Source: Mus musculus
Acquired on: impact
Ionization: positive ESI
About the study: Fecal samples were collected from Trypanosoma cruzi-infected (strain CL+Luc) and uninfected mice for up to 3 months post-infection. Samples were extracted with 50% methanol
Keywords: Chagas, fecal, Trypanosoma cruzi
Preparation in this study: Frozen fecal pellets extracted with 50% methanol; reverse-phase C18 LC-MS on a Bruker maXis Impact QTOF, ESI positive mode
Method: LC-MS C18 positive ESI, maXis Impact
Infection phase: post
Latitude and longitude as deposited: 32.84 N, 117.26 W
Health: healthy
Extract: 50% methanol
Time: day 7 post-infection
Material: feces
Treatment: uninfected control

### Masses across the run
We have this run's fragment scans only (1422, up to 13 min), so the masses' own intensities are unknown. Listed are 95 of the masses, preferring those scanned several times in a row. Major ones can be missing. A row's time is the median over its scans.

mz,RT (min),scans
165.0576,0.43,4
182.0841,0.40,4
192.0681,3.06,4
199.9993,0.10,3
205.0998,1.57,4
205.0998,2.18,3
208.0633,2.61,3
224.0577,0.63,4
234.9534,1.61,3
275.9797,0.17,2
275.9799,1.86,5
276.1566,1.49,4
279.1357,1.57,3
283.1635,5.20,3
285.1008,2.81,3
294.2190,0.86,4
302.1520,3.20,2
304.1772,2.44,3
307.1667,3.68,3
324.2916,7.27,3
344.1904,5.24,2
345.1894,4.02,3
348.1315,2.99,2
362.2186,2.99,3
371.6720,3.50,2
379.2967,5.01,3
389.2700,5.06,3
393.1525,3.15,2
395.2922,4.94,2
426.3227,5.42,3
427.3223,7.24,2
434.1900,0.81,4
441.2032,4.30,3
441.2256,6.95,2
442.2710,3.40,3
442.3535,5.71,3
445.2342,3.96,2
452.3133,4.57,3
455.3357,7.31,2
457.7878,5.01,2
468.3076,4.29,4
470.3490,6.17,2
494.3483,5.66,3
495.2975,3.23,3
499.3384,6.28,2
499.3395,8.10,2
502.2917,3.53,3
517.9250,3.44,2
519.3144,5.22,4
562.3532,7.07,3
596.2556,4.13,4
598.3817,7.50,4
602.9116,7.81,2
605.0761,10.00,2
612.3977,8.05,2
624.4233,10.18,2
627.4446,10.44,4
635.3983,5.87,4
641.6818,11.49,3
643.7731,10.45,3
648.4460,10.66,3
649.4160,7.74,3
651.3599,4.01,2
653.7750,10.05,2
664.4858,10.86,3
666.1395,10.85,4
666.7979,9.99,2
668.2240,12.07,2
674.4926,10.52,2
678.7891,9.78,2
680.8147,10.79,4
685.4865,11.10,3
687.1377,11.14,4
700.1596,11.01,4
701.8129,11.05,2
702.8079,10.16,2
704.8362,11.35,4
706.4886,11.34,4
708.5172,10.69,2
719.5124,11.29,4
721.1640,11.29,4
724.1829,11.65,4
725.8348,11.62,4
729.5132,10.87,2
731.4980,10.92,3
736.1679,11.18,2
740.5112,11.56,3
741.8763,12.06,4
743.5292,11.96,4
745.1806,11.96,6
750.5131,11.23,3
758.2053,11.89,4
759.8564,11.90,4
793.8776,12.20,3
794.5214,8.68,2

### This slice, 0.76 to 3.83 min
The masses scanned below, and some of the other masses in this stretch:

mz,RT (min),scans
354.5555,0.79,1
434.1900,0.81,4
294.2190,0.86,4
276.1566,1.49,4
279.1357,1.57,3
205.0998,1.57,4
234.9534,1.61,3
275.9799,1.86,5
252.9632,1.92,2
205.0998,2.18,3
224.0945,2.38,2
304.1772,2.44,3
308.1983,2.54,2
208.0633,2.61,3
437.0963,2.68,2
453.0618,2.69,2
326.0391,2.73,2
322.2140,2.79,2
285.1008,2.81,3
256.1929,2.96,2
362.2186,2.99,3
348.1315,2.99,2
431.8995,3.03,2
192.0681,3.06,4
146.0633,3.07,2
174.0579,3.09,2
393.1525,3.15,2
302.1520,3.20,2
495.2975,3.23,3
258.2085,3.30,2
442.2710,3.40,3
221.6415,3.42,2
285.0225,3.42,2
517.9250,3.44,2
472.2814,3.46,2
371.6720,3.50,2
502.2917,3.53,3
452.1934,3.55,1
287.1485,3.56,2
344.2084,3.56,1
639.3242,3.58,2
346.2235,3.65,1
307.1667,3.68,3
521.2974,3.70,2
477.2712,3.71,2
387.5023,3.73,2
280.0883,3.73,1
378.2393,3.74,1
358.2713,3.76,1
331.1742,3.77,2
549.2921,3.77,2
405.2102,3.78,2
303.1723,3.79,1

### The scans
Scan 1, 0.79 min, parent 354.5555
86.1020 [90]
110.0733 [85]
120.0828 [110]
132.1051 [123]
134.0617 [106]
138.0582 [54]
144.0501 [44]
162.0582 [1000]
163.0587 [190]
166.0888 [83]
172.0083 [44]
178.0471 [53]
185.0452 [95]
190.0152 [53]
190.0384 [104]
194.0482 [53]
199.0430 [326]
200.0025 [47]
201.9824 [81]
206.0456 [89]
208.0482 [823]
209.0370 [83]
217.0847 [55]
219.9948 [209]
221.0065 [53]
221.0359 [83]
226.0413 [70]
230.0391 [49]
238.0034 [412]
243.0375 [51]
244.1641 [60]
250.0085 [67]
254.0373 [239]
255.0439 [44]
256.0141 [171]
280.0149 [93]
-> No confident formula. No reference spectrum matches.

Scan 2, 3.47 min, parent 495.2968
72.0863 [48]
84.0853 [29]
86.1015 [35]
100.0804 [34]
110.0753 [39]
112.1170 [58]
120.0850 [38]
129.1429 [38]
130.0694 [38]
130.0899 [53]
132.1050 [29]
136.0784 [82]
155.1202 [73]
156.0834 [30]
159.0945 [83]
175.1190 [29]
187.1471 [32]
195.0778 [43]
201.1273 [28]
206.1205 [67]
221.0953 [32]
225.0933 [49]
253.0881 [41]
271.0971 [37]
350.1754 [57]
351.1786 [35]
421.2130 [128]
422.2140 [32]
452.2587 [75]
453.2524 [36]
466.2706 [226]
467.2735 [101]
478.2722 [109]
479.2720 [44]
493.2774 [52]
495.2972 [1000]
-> Losses from the precursor: NH3 to 478.2722, C3H6 to 453.2524. No confident formula. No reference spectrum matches.

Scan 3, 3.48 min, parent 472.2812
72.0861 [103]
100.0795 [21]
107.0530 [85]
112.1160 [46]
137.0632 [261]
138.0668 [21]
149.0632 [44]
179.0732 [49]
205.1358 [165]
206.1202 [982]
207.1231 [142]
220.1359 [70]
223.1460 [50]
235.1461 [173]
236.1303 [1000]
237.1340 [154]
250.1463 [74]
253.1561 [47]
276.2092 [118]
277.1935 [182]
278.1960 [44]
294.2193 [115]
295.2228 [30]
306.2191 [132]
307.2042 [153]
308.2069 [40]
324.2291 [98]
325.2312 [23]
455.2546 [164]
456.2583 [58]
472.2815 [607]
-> Tentative composition C26H38N3O5+. (p = 0.64).
Possible structures for C26H37N3O5 [M+H]+ (probability): COc1cc(CCC(=O)NCCCN(CCCCN)C(=O)CCc2ccc(O)cc2)ccc1O (in silico): 0.07; COc1cc(CCC(=O)NCCCCNCCCNC(=O)CCc2ccc(O)cc2)ccc1O (in silico): 0.03; something else: 0.90
Peak formulas, by exact mass: 205.1358 = C12H17N2O+; 206.1202 = C12H16NO2+; 220.1359 = C13H18NO2+; 223.1460 = C12H19N2O2+; 235.1461 = C13H19N2O2+; 236.1303 = C13H18NO3+; 250.1463 = C14H20NO3+; 253.1561 = C13H21N2O3+; 276.2092 = C16H26N3O+; 277.1935 = C16H25N2O2+; 294.2193 = C16H28N3O2+; 306.2191 = C17H28N3O2+; 307.2042 = C17H27N2O3+; 324.2291 = C17H30N3O3+; 472.2815 = C26H38N3O5+ precursor

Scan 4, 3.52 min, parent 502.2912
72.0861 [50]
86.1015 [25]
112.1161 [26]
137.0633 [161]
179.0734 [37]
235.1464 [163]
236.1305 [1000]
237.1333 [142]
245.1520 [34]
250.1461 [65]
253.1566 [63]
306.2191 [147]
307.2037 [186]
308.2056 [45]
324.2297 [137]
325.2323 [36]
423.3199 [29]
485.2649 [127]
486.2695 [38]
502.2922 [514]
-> Tentative composition C27H40N3O6+. (p = 0.60).
Possible structures for C27H39N3O6 [M+H]+ (probability): COc1cc(CCC(=O)NCCCN(CCCCN)C(=O)CCc2ccc(O)c(OC)c2)ccc1O (in silico): 0.09; COc1cc(CCC(=O)NCCCCNCCCNC(=O)CCc2ccc(O)c(OC)c2)ccc1O (in silico): 0.04; something else: 0.87
Peak formulas, by exact mass: 235.1464 = C13H19N2O2+; 236.1305 = C13H18NO3+; 250.1461 = C14H20NO3+; 253.1566 = C13H21N2O3+; 306.2191 = C17H28N3O2+; 307.2037 = C17H27N2O3+; 324.2297 = C17H30N3O3+; 502.2922 = C27H40N3O6+ precursor

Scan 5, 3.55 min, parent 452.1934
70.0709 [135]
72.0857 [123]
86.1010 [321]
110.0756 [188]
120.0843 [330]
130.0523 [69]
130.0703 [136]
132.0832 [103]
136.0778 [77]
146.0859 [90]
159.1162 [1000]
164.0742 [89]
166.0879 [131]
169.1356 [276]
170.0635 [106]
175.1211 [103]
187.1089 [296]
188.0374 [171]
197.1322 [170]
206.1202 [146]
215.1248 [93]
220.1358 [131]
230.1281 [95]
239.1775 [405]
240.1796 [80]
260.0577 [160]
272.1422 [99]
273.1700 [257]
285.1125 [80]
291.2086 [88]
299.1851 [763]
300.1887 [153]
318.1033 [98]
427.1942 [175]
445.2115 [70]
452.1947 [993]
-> No confident formula. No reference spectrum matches.

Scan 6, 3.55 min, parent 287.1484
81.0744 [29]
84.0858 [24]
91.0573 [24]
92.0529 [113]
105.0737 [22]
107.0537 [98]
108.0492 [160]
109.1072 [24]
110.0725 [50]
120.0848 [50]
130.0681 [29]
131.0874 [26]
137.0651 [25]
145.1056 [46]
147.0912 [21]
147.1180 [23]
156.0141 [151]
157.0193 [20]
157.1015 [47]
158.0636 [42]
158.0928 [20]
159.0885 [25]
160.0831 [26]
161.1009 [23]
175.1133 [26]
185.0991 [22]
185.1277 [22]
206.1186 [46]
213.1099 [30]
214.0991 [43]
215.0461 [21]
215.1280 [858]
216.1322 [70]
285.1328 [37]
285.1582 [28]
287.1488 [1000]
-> Likely formula C12H24O6 ([M+Na]+, ion C12H24NaO6+). (p = 0.84). Class: Carboxylic acids and derivatives. A better scan would help confirm this.
Possible structures for C12H24O6 [M+Na]+ (probability): 3-[2-[2-(2-propoxyethoxy)ethoxy]ethoxy]propanoic acid, CCCOCCOCCOCCOCCC(=O)O: 0.39; something else: 0.61
Peak formulas, by exact mass: 215.1280 = C9H20NaO4+ (loss of C3H4O2); 287.1488 = C12H24NaO6+ precursor

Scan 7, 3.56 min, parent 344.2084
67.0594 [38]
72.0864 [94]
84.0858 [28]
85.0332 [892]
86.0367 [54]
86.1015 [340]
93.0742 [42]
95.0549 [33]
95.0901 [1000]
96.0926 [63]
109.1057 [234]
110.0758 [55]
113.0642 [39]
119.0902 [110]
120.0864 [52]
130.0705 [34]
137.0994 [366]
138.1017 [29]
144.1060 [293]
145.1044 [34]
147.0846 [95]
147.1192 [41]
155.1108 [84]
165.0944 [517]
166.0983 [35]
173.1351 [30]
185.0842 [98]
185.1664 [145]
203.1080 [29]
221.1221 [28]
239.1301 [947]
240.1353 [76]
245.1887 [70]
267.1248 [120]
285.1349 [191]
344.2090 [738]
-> Tentative composition C17H30NO6+. A better scan would help confirm this. Much of the strong signal is not assigned to this ion.

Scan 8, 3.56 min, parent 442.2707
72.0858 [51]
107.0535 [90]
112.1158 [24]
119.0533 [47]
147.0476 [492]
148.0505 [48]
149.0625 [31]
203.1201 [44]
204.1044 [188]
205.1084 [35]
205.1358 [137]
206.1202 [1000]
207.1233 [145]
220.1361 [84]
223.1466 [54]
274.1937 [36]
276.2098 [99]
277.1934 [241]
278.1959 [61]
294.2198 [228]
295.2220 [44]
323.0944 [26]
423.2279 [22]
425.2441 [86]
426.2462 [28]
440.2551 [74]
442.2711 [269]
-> Likely formula C25H35N3O4 ([M+H]+, ion C25H36N3O4+). A better scan would help confirm this. (p = 0.79).
Possible structures for C25H35N3O4 [M+H]+ (probability): NCCCCN(CCCNC(=O)CCc1ccc(O)cc1)C(=O)CCc1ccc(O)cc1 (in silico): 0.09; O=C(CCc1ccc(O)cc1)NCCCCNCCCNC(=O)CCc1ccc(O)cc1 (in silico): 0.04; something else: 0.87
Peak formulas, by exact mass: 203.1201 = C12H15N2O+; 204.1044 = C12H14NO2+; 205.1358 = C12H17N2O+; 206.1202 = C12H16NO2+; 220.1361 = C13H18NO2+; 223.1466 = C12H19N2O2+; 276.2098 = C16H26N3O+; 277.1934 = C16H25N2O2+; 294.2198 = C16H28N3O2+; 442.2711 = C25H36N3O4+ precursor

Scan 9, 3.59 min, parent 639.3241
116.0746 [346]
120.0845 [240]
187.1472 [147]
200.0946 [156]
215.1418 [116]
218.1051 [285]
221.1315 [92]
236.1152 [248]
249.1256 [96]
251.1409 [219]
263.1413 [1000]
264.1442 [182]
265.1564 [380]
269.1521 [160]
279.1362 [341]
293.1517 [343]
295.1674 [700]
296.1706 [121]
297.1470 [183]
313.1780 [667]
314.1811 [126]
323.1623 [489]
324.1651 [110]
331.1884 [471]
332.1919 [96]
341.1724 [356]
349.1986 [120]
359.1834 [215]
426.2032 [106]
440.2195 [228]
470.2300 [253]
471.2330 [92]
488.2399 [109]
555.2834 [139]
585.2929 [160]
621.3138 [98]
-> Tentative composition C30H47N4O11+. (p = 0.64).
Possible structures for C30H46N4O11 [M+H]+ (probability): CC(C)CC(NC(=O)C(NCC(=O)C(O)C(O)C(O)CO)C(C)O)C(=O)NC(Cc1ccccc1)C(=O)N1CCCC1C(=O)O (in silico): 0.14; something else: 0.86
Peak formulas, by exact mass: 200.0946 = C9H14NO4+; 215.1418 = C10H19N2O3+; 218.1051 = C9H16NO5+; 221.1315 = C12H17N2O2+; 236.1152 = C9H18NO6+; 249.1256 = C13H17N2O3+; 251.1409 = C13H19N2O3+; 263.1413 = C14H19N2O3+; 265.1564 = C14H21N2O3+; 269.1521 = C13H21N2O4+; 279.1362 = C14H19N2O4+; 293.1517 = C15H21N2O4+; 295.1674 = C15H23N2O4+; 297.1470 = C14H21N2O5+; 313.1780 = C15H25N2O5+; 323.1623 = C16H23N2O5+; 331.1884 = C15H27N2O6+; 341.1724 = C16H25N2O6+; 359.1834 = C16H27N2O7+; 470.2300 = C22H34N2O9+•; 488.2399 = C22H36N2O10+•; 585.2929 = C27H43N3O11+•

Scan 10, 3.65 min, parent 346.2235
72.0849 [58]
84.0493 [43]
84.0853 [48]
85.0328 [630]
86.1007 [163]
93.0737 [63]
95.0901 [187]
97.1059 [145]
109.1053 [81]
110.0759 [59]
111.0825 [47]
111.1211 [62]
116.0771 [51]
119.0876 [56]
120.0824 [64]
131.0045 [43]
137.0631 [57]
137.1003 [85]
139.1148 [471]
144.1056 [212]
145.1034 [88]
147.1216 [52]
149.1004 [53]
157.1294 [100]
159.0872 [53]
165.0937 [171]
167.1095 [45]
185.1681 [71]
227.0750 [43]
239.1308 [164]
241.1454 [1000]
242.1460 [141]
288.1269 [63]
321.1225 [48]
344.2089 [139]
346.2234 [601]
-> Tentative composition C17H32NO6+. Much of the strong signal is not assigned to this ion.

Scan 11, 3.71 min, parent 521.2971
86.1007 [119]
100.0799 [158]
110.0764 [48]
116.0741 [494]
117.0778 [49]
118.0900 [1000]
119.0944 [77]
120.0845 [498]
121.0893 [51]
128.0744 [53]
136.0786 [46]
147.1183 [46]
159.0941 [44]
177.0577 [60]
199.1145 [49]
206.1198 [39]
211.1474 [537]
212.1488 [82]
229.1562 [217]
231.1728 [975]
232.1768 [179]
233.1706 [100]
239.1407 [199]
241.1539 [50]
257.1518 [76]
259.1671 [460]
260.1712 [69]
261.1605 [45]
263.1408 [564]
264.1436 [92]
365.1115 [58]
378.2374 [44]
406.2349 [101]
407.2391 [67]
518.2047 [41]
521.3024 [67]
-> Tentative composition C26H41N4O7+. (p = 0.51).
Peak formulas, by exact mass: 147.1183 = C11H15+; 159.0941 = C10H11N2+; 199.1145 = C14H15O+; 211.1474 = C11H19N2O2+; 229.1562 = C11H21N2O3+; 231.1728 = C11H23N2O3+; 239.1407 = C12H19N2O3+; 241.1539 = C7H21N4O5+; 257.1518 = C12H21N2O4+; 259.1671 = C12H23N2O4+; 261.1605 = C15H21N2O2+; 263.1408 = C14H19N2O3+; 365.1115 = C15H17N4O7+; 406.2349 = C21H32N3O5+; 407.2391 = C25H31N2O3+; 521.3024 = C26H41N4O7+ precursor

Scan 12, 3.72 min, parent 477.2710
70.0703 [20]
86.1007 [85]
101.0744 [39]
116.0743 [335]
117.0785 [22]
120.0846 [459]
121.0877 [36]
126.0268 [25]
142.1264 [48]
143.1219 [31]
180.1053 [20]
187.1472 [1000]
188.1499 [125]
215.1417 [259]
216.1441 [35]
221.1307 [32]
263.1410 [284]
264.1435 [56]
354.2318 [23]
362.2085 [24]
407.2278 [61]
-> Tentative composition C24H37N4O6+. A better scan would help confirm this.

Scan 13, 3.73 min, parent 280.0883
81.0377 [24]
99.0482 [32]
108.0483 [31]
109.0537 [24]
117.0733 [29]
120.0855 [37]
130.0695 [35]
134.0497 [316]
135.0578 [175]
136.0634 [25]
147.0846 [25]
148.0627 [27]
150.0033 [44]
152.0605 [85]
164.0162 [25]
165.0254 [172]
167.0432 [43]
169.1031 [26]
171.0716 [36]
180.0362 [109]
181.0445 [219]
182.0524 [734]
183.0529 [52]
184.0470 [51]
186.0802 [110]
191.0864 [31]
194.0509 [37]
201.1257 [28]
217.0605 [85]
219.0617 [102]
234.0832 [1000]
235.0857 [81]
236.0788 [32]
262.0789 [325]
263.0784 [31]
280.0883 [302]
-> Likely formula C11H13N5O2S ([M+H]+, ion C11H14N5O2S+). (p = 0.90).
Possible structures for C11H13N5O2S [M+H]+ (probability): CSc1nc(NCC=C(C)C(=O)O)c2[nH]cnc2n1 (in silico): 0.22; something else: 0.78
Peak formulas, by exact mass: 165.0254 = C6H5N4S+; 180.0362 = C6H6N5S+; 181.0445 = C8H9N2OS+ (loss of C3H5N3O); 234.0832 = C10H12N5S+ (loss of CH2O2); 262.0789 = C11H12N5OS+ (loss of H2O); 280.0883 = C11H14N5O2S+ precursor

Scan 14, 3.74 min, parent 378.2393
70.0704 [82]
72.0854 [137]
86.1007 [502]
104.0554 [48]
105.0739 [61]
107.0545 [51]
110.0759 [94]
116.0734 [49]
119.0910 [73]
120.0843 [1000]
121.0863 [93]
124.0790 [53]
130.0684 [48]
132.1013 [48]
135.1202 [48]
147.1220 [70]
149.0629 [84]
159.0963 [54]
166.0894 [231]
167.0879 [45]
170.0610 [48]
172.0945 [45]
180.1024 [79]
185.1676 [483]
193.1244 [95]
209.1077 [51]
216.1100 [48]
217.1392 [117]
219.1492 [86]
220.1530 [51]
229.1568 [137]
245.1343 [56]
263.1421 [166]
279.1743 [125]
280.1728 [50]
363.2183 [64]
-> Tentative composition C20H32N3O4+. Much of the strong signal is not assigned to this ion.

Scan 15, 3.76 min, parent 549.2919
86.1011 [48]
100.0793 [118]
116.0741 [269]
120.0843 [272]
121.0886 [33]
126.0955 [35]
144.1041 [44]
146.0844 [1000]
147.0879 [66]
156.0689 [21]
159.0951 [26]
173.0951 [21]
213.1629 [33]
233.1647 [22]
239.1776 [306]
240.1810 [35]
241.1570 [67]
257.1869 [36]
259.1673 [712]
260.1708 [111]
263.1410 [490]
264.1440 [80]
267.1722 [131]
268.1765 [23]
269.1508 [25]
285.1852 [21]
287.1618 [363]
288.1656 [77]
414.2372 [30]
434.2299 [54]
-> Tentative composition C27H41N4O8+. (p = 0.63).
Peak formulas, by exact mass: 144.1041 = C7H14NO2+; 146.0844 = C9H10N2+•; 239.1776 = C13H23N2O2+; 241.1570 = C12H21N2O3+; 259.1673 = C12H23N2O4+; 263.1410 = C14H19N2O3+; 267.1722 = C14H23N2O3+; 287.1618 = C13H23N2O5+; 434.2299 = C22H32N3O6+

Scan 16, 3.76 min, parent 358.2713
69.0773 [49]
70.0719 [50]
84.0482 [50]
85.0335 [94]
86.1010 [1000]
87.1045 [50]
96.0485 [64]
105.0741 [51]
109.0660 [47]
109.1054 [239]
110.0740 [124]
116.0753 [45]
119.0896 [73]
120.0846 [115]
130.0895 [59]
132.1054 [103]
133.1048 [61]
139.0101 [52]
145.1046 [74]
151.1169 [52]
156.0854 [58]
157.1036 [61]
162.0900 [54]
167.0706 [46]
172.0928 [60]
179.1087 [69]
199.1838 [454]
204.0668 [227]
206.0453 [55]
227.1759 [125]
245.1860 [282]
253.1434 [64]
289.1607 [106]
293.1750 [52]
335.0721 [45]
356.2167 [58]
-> Tentative composition C18H36N3O4+. Much of the strong signal is not assigned to this ion.

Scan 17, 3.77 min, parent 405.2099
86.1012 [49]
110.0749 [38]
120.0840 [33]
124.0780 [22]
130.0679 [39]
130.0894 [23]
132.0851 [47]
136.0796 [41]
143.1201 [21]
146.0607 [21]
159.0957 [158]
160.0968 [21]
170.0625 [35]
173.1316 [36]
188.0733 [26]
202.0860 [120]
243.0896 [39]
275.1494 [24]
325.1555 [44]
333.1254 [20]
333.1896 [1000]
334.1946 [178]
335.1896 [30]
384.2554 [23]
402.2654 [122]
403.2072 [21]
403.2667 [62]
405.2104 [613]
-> Likely formula C17H34O9 ([M+Na]+, ion C17H34NaO9+). (p = 0.82).
Possible structures for C17H34O9 [M+Na]+ (probability): CCOCCOCCOCCOCCOCCOCCOCCC(=O)O: 0.24; something else: 0.76
Peak formulas, by exact mass: 333.1896 = C14H30NaO7+ (loss of C3H4O2); 405.2104 = C17H34NaO9+ precursor

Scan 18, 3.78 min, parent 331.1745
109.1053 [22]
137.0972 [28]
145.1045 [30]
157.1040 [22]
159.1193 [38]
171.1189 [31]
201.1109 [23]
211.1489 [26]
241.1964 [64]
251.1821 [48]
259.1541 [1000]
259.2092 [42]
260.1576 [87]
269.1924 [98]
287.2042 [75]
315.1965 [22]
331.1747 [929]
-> Candidate ion formulas, none certain: C20H27O2S+ 0.35. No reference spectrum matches.

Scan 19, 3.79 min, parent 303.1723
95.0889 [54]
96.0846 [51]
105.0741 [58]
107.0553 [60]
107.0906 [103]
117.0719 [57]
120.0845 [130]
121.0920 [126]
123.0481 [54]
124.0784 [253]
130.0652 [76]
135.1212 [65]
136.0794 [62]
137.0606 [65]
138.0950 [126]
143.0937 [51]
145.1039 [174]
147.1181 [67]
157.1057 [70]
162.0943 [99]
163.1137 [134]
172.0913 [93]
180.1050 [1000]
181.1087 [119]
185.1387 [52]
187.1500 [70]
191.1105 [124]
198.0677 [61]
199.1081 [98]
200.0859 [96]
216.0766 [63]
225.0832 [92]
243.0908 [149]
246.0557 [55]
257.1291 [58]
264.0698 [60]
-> Tentative composition C17H23N2O3+. A better scan would help confirm this. Much of the strong signal is not assigned to this ion.

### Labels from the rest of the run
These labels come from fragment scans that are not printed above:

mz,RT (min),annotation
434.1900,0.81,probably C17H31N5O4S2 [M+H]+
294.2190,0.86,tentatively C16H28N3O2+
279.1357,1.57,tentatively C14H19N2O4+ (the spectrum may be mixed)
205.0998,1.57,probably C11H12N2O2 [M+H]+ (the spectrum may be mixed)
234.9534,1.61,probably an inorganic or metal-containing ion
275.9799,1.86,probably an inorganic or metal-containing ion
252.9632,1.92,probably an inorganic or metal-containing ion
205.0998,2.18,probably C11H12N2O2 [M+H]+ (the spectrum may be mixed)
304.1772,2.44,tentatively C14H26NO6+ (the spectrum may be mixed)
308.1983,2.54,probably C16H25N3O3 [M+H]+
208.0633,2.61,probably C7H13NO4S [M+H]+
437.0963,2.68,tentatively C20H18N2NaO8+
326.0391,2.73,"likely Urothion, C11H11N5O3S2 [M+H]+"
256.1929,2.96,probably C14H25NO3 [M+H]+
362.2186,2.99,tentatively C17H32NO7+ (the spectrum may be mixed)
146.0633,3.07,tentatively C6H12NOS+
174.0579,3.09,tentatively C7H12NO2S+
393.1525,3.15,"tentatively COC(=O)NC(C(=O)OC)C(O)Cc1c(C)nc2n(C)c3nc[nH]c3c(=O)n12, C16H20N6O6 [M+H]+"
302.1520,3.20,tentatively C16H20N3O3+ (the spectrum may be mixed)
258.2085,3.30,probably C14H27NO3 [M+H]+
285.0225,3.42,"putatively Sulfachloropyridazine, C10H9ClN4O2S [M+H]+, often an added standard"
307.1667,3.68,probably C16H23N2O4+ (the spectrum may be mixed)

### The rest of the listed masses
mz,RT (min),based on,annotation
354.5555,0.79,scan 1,unlabelled
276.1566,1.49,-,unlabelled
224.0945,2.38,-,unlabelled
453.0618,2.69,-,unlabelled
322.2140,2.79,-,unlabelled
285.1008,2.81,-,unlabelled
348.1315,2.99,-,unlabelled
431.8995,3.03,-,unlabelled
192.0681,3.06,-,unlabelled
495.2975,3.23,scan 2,unlabelled
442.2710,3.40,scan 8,probably C25H35N3O4 [M+H]+
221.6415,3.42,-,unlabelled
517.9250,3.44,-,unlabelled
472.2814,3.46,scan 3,tentatively C26H38N3O5+
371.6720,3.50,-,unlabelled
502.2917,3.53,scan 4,tentatively C27H40N3O6+
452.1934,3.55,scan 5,unlabelled
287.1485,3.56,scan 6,probably C12H24O6 [M+Na]+
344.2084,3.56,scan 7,tentatively C17H30NO6+ (the spectrum may be mixed)
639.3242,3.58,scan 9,tentatively C30H47N4O11+
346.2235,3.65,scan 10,tentatively C17H32NO6+ (the spectrum may be mixed)
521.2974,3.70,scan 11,tentatively C26H41N4O7+
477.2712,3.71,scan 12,tentatively C24H37N4O6+
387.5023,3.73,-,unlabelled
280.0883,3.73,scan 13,probably C11H13N5O2S [M+H]+
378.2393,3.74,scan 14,tentatively C20H32N3O4+ (the spectrum may be mixed)
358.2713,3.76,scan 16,tentatively C18H36N3O4+ (the spectrum may be mixed)
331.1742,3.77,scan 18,unlabelled
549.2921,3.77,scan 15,tentatively C27H41N4O8+
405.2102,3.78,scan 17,probably C17H34O9 [M+Na]+
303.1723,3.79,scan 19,tentatively C17H23N2O3+ (the spectrum may be mixed)